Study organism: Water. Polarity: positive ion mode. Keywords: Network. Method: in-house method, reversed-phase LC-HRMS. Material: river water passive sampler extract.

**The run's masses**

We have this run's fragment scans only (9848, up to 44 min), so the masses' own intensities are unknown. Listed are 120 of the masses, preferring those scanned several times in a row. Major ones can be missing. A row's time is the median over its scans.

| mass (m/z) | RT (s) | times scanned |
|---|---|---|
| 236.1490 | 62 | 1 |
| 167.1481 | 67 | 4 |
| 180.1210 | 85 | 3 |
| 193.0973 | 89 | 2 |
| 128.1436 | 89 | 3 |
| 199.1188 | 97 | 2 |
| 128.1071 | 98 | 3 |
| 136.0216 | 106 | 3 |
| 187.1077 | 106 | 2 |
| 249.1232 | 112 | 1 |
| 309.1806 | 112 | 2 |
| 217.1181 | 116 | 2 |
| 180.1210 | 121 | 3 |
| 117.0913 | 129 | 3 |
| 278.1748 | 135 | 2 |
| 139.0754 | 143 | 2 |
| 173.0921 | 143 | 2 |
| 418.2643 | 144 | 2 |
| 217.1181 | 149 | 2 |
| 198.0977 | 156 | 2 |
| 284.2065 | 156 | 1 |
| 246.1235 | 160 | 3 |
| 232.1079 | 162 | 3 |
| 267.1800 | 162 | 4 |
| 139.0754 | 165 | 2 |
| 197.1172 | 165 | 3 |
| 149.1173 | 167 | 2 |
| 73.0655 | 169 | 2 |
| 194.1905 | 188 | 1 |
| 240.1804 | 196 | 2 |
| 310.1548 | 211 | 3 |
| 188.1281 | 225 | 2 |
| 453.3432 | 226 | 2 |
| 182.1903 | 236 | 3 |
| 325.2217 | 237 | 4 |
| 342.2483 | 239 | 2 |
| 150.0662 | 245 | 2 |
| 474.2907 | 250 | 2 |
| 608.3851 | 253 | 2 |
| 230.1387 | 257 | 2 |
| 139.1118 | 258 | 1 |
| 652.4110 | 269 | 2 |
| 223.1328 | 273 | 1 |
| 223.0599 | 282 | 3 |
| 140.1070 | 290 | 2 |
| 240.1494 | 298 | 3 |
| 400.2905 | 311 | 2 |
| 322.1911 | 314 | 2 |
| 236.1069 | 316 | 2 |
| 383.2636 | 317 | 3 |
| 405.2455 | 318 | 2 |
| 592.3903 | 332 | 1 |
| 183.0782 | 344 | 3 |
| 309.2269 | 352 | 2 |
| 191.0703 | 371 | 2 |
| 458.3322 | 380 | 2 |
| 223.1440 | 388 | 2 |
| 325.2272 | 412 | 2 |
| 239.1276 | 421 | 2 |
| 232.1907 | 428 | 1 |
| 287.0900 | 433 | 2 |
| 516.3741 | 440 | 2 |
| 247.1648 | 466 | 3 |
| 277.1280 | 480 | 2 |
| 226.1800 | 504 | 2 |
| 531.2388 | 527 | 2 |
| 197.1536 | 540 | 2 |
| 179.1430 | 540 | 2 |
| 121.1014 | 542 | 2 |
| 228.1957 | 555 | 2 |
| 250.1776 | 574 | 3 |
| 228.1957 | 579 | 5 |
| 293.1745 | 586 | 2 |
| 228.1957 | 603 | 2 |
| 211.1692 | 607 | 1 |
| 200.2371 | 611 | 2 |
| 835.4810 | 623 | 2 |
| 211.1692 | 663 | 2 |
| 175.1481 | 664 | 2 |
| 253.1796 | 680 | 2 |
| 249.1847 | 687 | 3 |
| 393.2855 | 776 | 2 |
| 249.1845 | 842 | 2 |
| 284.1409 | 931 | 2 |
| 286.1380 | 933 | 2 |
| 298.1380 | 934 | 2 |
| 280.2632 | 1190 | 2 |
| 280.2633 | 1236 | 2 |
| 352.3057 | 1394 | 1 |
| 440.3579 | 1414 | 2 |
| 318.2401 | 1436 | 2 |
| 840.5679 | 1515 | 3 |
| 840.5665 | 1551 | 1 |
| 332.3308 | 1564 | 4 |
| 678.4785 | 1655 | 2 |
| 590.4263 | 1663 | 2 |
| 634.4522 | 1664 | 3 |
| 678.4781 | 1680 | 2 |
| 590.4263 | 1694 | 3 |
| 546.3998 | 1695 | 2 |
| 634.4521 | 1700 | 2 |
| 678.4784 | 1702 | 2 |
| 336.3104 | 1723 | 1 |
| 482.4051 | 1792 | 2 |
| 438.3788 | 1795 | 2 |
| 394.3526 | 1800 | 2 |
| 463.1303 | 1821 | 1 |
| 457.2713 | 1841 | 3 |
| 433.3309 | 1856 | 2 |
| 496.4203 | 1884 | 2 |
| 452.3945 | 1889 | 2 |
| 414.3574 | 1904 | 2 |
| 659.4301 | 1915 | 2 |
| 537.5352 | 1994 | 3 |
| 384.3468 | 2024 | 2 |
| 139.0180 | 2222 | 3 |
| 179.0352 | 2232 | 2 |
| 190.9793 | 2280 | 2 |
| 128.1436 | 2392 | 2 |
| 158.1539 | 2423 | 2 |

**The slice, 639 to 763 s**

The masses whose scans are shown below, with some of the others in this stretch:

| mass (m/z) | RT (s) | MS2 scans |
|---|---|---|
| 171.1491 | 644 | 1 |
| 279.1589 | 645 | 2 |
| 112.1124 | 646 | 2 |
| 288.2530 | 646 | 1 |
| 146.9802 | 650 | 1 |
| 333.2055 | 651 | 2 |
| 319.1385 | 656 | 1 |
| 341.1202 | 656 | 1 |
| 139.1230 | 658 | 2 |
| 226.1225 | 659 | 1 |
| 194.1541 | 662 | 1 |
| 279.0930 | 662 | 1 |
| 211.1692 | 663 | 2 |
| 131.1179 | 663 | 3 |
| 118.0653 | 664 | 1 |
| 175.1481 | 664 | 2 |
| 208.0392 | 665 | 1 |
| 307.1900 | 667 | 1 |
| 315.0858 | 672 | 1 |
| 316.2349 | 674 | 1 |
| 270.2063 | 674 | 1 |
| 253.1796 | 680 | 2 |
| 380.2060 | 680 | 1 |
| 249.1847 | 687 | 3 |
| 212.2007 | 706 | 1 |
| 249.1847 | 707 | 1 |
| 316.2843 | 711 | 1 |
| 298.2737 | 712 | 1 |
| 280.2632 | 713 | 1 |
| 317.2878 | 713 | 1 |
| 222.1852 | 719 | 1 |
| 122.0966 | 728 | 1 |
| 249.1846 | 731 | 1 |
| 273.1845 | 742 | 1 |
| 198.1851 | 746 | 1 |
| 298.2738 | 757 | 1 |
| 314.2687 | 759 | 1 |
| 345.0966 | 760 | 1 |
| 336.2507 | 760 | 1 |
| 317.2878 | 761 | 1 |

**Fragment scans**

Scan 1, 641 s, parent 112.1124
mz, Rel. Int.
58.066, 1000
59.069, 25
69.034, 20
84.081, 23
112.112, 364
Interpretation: Best ion formula, uncertain: C7H14N+. The call may need more than this one scan.
Candidates for C7H14N [M]+, with the chance of each:
- 26% 1,1-dimethyl-3,6-dihydro-2H-pyridin-1-ium, C[N+]1(C)CC=CCC1
- 74% something else
Peak assignments:
- 112.112: C7H14N+ (precursor)
- 58.066: C3H8N+ (loss of C4H6)

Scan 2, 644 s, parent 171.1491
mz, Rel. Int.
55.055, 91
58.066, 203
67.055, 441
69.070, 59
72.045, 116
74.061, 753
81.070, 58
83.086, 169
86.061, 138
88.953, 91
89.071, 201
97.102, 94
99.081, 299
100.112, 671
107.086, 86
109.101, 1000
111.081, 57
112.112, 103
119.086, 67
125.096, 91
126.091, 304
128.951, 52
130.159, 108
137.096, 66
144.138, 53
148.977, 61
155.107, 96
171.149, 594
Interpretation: C9H19N2O+; most likely C9H18N2O as [M+H]+. No structure assigned.
Peak assignments:
- 171.149: C9H19N2O+ (precursor)
- 144.138: C8H18NO+ (loss of HCN)
- 126.091: C7H12NO+ (loss of C2H7N)
- 125.096: C8H13O+ (loss of CH6N2)
- 112.112: C7H14N+ (loss of C2H5NO)
- 111.081: C7H11O+ (loss of C2H8N2)
- 109.101: C8H13+ (loss of CH6N2O)
- 107.086: C8H11+
- 100.112: C6H14N+ (loss of C3H5NO)
- 99.081: C6H11O+ (loss of C3H8N2)
- 97.102: C7H13+ (loss of C2H6N2O)
- 89.071: C3H9N2O+ (loss of C6H10)
- 86.061: C4H8NO+ (loss of C5H11N)
- 83.086: C6H11+ (loss of C3H8N2O)
- 81.070: C6H9+ (loss of C3H10N2O)
- 74.061: C3H8NO+ (loss of C6H11N)
- 72.045: C3H6NO+ (loss of C6H13N)
- 69.070: C5H9+
- 67.055: C5H7+
- 58.066: C3H8N+
- 55.055: C4H7+

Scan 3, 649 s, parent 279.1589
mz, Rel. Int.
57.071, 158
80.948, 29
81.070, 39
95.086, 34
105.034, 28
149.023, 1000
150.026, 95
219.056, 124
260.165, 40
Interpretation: C16H23O4+; most likely C16H22O4 as [M+H]+. No structure assigned. Class: Benzene and substituted derivatives.
Peak assignments:
- 149.023: C8H5O3+
- 57.071: C4H9+

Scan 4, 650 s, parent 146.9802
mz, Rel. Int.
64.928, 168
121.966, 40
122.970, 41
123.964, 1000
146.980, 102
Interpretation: Reads as inorganic or metal-containing ion.

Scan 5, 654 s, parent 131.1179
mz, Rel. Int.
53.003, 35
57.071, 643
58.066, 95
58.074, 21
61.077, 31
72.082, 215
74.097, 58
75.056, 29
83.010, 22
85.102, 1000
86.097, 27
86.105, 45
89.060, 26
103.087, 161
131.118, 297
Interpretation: C6H15N2O+; most likely C6H14N2O as [M+H]+. No structure assigned.
Candidates for C6H14N2O [M+H]+, with the chance of each:
- 31% N-butyl-N-ethylnitrous amide, CCCCN(CC)N=O
- 69% something else
Peak assignments:
- 131.118: C6H15N2O+ (precursor)
- 103.087: C4H11N2O+ (loss of C2H4)
- 74.097: C4H12N+ (loss of C2H3NO)
- 72.082: C4H10N+ (loss of C2H5NO)
- 58.066: C3H8N+ (loss of C3H7NO)
- 57.071: C4H9+ (loss of C2H6N2O)

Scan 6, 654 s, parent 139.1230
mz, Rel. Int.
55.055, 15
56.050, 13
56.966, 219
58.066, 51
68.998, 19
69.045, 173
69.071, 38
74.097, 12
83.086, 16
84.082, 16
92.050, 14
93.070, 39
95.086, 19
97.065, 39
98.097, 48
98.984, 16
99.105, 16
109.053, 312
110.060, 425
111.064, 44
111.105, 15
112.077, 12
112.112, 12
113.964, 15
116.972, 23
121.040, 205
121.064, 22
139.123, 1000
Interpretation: Best ion formula, uncertain: C8H15N2+. The call may need more than this one scan.

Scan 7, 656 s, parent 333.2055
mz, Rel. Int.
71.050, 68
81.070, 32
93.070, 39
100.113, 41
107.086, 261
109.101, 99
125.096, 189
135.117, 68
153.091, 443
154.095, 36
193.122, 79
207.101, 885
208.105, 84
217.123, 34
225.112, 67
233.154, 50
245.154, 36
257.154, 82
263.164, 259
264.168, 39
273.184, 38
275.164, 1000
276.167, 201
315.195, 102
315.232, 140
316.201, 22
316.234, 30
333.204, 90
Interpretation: Tentatively Cannabichromanon, CCCCCc1cc(O)c2c(c1)OC(C)(C)C(CCC(C)=O)C2=O or a related isomer (C20H28O4, [M+H]+).
Candidates for C20H28O4 [M+H]+, with the chance of each:
- 47% Cannabichromanon, CCCCCc1cc(O)c2c(c1)OC(C)(C)C(CCC(C)=O)C2=O
- 53% something else
Peak assignments:
- 333.204: C20H29O4+ (precursor)
- 315.195: C20H27O3+ (loss of H2O)
- 275.164: C17H23O3+ (loss of C3H6O)
- 263.164: C16H23O3+ (loss of C4H6O)
- 257.154: C17H21O2+ (loss of C3H8O2)
- 233.154: C15H21O2+
- 225.112: C12H17O4+
- 207.101: C12H15O3+
- 193.122: C12H17O2+
- 153.091: C9H13O2+
- 135.117: C10H15+
- 125.096: C8H13O+
- 109.101: C8H13+
- 107.086: C8H11+
- 71.050: C4H7O+

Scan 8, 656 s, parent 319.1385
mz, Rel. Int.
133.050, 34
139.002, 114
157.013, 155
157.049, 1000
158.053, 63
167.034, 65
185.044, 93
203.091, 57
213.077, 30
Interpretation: Neutral formula C14H22O8 ([M+H]+); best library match Acetyltriethyl citrate, SMILES CCOC(=O)CC(CC(=O)OCC)(OC(C)=O)C(=O)OCC.
Peak assignments:
- 213.077: C10H13O5+
- 203.091: C9H15O5+
- 185.044: C8H9O5+
- 167.034: C8H7O4+
- 157.049: C7H9O4+
- 157.013: C6H5O5+

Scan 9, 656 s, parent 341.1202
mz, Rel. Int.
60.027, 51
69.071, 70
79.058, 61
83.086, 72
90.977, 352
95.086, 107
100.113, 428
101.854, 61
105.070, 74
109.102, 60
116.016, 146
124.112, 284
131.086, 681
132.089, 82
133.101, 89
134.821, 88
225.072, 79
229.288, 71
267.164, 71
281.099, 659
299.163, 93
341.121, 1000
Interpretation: Appears at about the same time as scan 8, and the two masses fit one molecule, C14H22O8, as [M+H]+ there and [M+Na]+ here. [M+Na]+ of C14H22O8, probably Acetyltriethyl citrate, CCOC(=O)CC(CC(=O)OCC)(OC(C)=O)C(=O)OCC. Class: Carboxylic acids and derivatives. This ion alone may not settle the call.
Peak assignments:
- 341.121: C14H22NaO8+ (precursor)
- 281.099: C12H18NaO6+ (loss of C2H4O2)
- 133.101: C10H13+
- 131.086: C10H11+
- 109.102: C8H13+
- 105.070: C8H9+
- 95.086: C7H11+
- 83.086: C6H11+
- 69.071: C5H9+

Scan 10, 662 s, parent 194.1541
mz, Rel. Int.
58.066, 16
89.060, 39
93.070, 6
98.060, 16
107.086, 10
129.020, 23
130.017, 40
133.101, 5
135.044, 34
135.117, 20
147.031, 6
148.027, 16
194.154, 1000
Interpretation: Best ion formula, uncertain: C12H20NO+. The call may need more than this one scan.

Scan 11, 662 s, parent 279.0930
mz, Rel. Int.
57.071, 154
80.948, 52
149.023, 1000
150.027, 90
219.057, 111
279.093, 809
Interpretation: Best ion formula, uncertain: C18H16OP+. Some main peaks are unassigned, so the spectrum may be mixed.

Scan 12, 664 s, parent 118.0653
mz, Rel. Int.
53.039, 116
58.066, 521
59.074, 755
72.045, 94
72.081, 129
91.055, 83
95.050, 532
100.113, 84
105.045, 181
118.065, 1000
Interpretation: Best ion formula, uncertain: C8H8N+. The call may need more than this one scan.

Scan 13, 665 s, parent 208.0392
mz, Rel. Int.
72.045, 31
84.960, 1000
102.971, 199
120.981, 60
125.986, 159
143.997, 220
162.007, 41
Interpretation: Reads as calcium adduct ion (CaC7H10N3O2+).

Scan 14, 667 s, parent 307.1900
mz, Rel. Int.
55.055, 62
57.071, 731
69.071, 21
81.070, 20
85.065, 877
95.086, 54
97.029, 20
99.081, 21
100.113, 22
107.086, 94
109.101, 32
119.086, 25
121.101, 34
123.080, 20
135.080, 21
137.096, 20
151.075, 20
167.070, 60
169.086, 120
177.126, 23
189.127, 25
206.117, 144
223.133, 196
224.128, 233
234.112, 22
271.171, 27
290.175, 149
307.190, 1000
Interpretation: Best ion formula, uncertain: C18H27O4+.
Peak assignments:
- 307.190: C18H27O4+ (precursor)
- 223.133: C13H19O3+ (loss of C5H8O)
- 169.086: C9H13O3+
- 167.070: C9H11O3+
- 107.086: C8H11+
- 95.086: C7H11+
- 85.065: C5H9O+
- 57.071: C4H9+
- 55.055: C4H7+

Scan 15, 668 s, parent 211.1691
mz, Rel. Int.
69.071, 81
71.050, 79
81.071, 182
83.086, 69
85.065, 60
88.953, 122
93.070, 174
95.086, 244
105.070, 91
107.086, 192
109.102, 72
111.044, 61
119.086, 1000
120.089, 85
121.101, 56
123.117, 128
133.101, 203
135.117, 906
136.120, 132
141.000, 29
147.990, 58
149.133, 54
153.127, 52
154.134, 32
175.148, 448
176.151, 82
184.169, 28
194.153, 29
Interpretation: C13H23O2+; most likely C13H22O2 as [M+H]+. No structure assigned.
Peak assignments:
- 175.148: C13H19+ (loss of 2 H2O)
- 153.127: C10H17O+ (loss of C3H6O)
- 149.133: C11H17+ (loss of C2H6O2)
- 135.117: C10H15+ (loss of C3H8O2)
- 133.101: C10H13+
- 123.117: C9H15+ (loss of C4H8O2)
- 121.101: C9H13+ (loss of C4H10O2)
- 111.044: C6H7O2+
- 109.102: C8H13+
- 107.086: C8H11+
- 105.070: C8H9+
- 95.086: C7H11+
- 93.070: C7H9+
- 85.065: C5H9O+
- 83.086: C6H11+
- 81.071: C6H9+
- 71.050: C4H7O+
- 69.071: C5H9+

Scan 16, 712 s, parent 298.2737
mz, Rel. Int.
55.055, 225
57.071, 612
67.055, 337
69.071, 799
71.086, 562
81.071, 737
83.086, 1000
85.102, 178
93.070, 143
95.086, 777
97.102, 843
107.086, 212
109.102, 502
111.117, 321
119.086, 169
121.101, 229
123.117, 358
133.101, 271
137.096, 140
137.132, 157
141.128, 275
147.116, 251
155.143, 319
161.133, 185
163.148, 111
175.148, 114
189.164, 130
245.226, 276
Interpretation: Ion formula C18H36NO2+; adduct and structure open.
Peak assignments:
- 245.226: C18H29+ (loss of 2 H2O + NH3)
- 163.148: C12H19+
- 161.133: C12H17+
- 155.143: C10H19O+
- 147.116: C11H15+
- 141.128: C9H17O+
- 137.132: C10H17+
- 137.096: C9H13O+
- 133.101: C10H13+
- 123.117: C9H15+
- 121.101: C9H13+
- 119.086: C9H11+
- 111.117: C8H15+
- 109.102: C8H13+
- 107.086: C8H11+
- 97.102: C7H13+
- 95.086: C7H11+
- 93.070: C7H9+
- 85.102: C6H13+
- 83.086: C6H11+
- 81.071: C6H9+
- 71.086: C5H11+
- 69.071: C5H9+
- 67.055: C5H7+
- 57.071: C4H9+
- 55.055: C4H7+

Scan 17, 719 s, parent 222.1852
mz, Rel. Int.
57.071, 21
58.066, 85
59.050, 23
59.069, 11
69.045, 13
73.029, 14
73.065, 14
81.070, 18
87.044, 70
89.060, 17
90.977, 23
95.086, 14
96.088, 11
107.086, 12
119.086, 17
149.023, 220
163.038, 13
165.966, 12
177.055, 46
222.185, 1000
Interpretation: Best ion formula, uncertain: C14H24NO+.

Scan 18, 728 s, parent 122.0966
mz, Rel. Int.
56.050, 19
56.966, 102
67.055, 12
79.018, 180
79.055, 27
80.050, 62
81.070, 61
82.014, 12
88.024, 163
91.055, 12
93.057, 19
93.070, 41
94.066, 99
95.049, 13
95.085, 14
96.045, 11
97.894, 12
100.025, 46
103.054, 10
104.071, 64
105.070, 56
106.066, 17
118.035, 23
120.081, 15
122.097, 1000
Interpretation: Best ion formula, uncertain: C8H12N+. The call may need more than this one scan.

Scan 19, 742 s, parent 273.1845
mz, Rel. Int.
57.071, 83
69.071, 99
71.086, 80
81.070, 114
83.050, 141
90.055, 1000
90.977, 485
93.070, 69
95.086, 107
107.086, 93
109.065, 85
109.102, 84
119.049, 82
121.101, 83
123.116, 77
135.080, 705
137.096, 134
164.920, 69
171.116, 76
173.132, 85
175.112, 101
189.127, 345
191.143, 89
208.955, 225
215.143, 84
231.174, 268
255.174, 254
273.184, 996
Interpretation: Best ion formula, uncertain: C18H25O2+.
Peak assignments:
- 273.184: C18H25O2+ (precursor)
- 255.174: C18H23O+ (loss of H2O)
- 231.174: C16H23O+ (loss of C2H2O)
- 215.143: C15H19O+ (loss of C3H6O)
- 191.143: C13H19O+ (loss of C5H6O)
- 189.127: C13H17O+ (loss of C5H8O)
- 175.112: C12H15O+ (loss of C6H10O)
- 173.132: C13H17+
- 171.116: C13H15+
- 137.096: C9H13O+
- 135.080: C9H11O+
- 123.116: C9H15+
- 121.101: C9H13+
- 119.049: C8H7O+
- 109.102: C8H13+
- 109.065: C7H9O+
- 107.086: C8H11+
- 95.086: C7H11+
- 93.070: C7H9+
- 83.050: C5H7O+
- 81.070: C6H9+
- 71.086: C5H11+
- 69.071: C5H9+
- 57.071: C4H9+

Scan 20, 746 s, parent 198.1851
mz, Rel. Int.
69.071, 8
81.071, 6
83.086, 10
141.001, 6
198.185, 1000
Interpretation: Ion formula C12H24NO+; adduct and structure open.
Peak assignments:
- 198.185: C12H24NO+ (precursor)
- 83.086: C6H11+
- 81.071: C6H9+
- 69.071: C5H9+

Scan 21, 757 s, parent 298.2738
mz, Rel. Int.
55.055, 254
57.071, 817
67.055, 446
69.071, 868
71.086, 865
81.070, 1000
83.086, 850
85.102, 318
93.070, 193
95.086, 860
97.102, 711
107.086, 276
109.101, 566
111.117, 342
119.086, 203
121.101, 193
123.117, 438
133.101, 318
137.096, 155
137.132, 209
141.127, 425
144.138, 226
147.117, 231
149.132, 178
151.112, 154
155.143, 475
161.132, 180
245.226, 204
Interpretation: Ion formula C18H36NO2+; adduct and structure open.
Peak assignments:
- 245.226: C18H29+ (loss of 2 H2O + NH3)
- 161.132: C12H17+
- 155.143: C10H19O+
- 151.112: C10H15O+
- 149.132: C11H17+
- 147.117: C11H15+
- 144.138: C8H18NO+
- 141.127: C9H17O+
- 137.132: C10H17+
- 137.096: C9H13O+
- 133.101: C10H13+
- 123.117: C9H15+
- 121.101: C9H13+
- 119.086: C9H11+
- 111.117: C8H15+
- 109.101: C8H13+
- 107.086: C8H11+
- 97.102: C7H13+
- 95.086: C7H11+
- 93.070: C7H9+
- 85.102: C6H13+
- 83.086: C6H11+
- 81.070: C6H9+
- 71.086: C5H11+
- 69.071: C5H9+
- 67.055: C5H7+
- 57.071: C4H9+
- 55.055: C4H7+

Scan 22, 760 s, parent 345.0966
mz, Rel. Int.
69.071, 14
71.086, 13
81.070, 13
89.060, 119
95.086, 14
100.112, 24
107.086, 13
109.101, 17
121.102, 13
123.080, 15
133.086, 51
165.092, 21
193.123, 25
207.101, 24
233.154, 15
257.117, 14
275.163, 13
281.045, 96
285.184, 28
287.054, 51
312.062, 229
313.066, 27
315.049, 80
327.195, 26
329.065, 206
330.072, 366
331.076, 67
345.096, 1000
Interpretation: Ion formula C18H17O7+; adduct and structure open.

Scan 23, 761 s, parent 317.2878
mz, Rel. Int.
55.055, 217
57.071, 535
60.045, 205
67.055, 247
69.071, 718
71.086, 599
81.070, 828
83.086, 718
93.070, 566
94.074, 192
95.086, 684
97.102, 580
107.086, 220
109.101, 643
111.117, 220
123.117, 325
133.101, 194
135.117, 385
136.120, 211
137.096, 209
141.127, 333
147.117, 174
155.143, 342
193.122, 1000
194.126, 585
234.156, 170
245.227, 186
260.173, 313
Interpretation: Small ions: 111.117 C8H15+, 109.101 C8H13+, 107.086 C8H11+, 97.102 C7H13+, 95.086 C7H11+, 93.070 C7H9+.

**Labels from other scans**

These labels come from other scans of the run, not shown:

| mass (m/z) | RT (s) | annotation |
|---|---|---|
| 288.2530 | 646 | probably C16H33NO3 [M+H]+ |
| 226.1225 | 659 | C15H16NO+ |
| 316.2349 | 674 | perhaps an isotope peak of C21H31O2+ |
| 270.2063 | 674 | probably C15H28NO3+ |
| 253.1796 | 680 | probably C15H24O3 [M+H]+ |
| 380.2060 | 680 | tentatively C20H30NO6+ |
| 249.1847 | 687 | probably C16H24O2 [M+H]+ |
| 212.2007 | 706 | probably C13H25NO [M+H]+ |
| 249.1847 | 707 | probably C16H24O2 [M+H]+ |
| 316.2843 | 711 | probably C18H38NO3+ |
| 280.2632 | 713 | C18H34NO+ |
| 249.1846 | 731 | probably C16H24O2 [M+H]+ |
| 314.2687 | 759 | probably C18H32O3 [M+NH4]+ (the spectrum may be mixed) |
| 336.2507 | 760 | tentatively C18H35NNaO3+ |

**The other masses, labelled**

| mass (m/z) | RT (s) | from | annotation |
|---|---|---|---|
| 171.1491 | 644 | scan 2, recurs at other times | probably C9H18N2O [M+H]+ (perhaps background, or a peak's tail) |
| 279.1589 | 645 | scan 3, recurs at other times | probably C16H22O4 [M+H]+ (perhaps background, or a peak's tail) |
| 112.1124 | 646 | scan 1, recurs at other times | tentatively C7H14N+ (perhaps background, or a peak's tail) |
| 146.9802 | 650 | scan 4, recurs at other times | probably an inorganic or metal-containing ion (perhaps background, or a peak's tail) |
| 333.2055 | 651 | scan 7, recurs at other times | tentatively Cannabichromanon or an isomer, C20H28O4 [M+H]+ (perhaps background, or a peak's tail) |
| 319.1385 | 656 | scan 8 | putatively Acetyltriethyl citrate, C14H22O8 [M+H]+, usually a lab contaminant |
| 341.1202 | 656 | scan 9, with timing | probably [M+Na]+ of the molecule that gives 319.1385 (putatively Acetyltriethyl citrate), usually a lab contaminant |
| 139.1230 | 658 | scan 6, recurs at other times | tentatively C8H15N2+ (perhaps background, or a peak's tail) |
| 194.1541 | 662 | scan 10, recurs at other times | tentatively C12H20NO+ (perhaps background, or a peak's tail) |
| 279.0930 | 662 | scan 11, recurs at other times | tentatively C18H16OP+ (the spectrum may be mixed) (perhaps background, or a peak's tail) |
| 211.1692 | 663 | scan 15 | probably C13H22O2 [M+H]+ |
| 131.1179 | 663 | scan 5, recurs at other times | probably C6H14N2O [M+H]+ (perhaps background, or a peak's tail) |
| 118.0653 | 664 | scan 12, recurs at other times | tentatively C8H8N+ (perhaps background, or a peak's tail) |
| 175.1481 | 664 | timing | probably [M+H-2H2O]+ of the molecule that gives 211.1692 (C13H22O2) |
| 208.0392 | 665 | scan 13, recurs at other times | probably a calcium adduct ion (perhaps background, or a peak's tail) |
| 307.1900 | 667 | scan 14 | tentatively C18H27O4+ |
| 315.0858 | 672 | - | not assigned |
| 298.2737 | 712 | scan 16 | C18H36NO2+ |
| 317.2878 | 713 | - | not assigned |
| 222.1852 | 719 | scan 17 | tentatively C14H24NO+ |
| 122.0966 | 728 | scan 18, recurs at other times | tentatively C8H12N+ (perhaps background, or a peak's tail) |
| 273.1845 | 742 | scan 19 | tentatively C18H25O2+ |
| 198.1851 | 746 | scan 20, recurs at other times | C12H24NO+ (perhaps background, or a peak's tail) |
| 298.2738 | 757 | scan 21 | C18H36NO2+ |
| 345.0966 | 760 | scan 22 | probably C18H17O7+ |
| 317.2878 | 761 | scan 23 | not assigned |

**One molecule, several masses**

- At 656 s, 2 masses probably come from one molecule, putatively Acetyltriethyl citrate (C14H22O8), usually a lab contaminant: 319.1385 [M+H]+ and 341.1202 [M+Na]+.
- At 663 s, 2 masses probably come from one molecule, C13H22O2: 211.1692 [M+H]+ and 175.1481 [M+H-2H2O]+.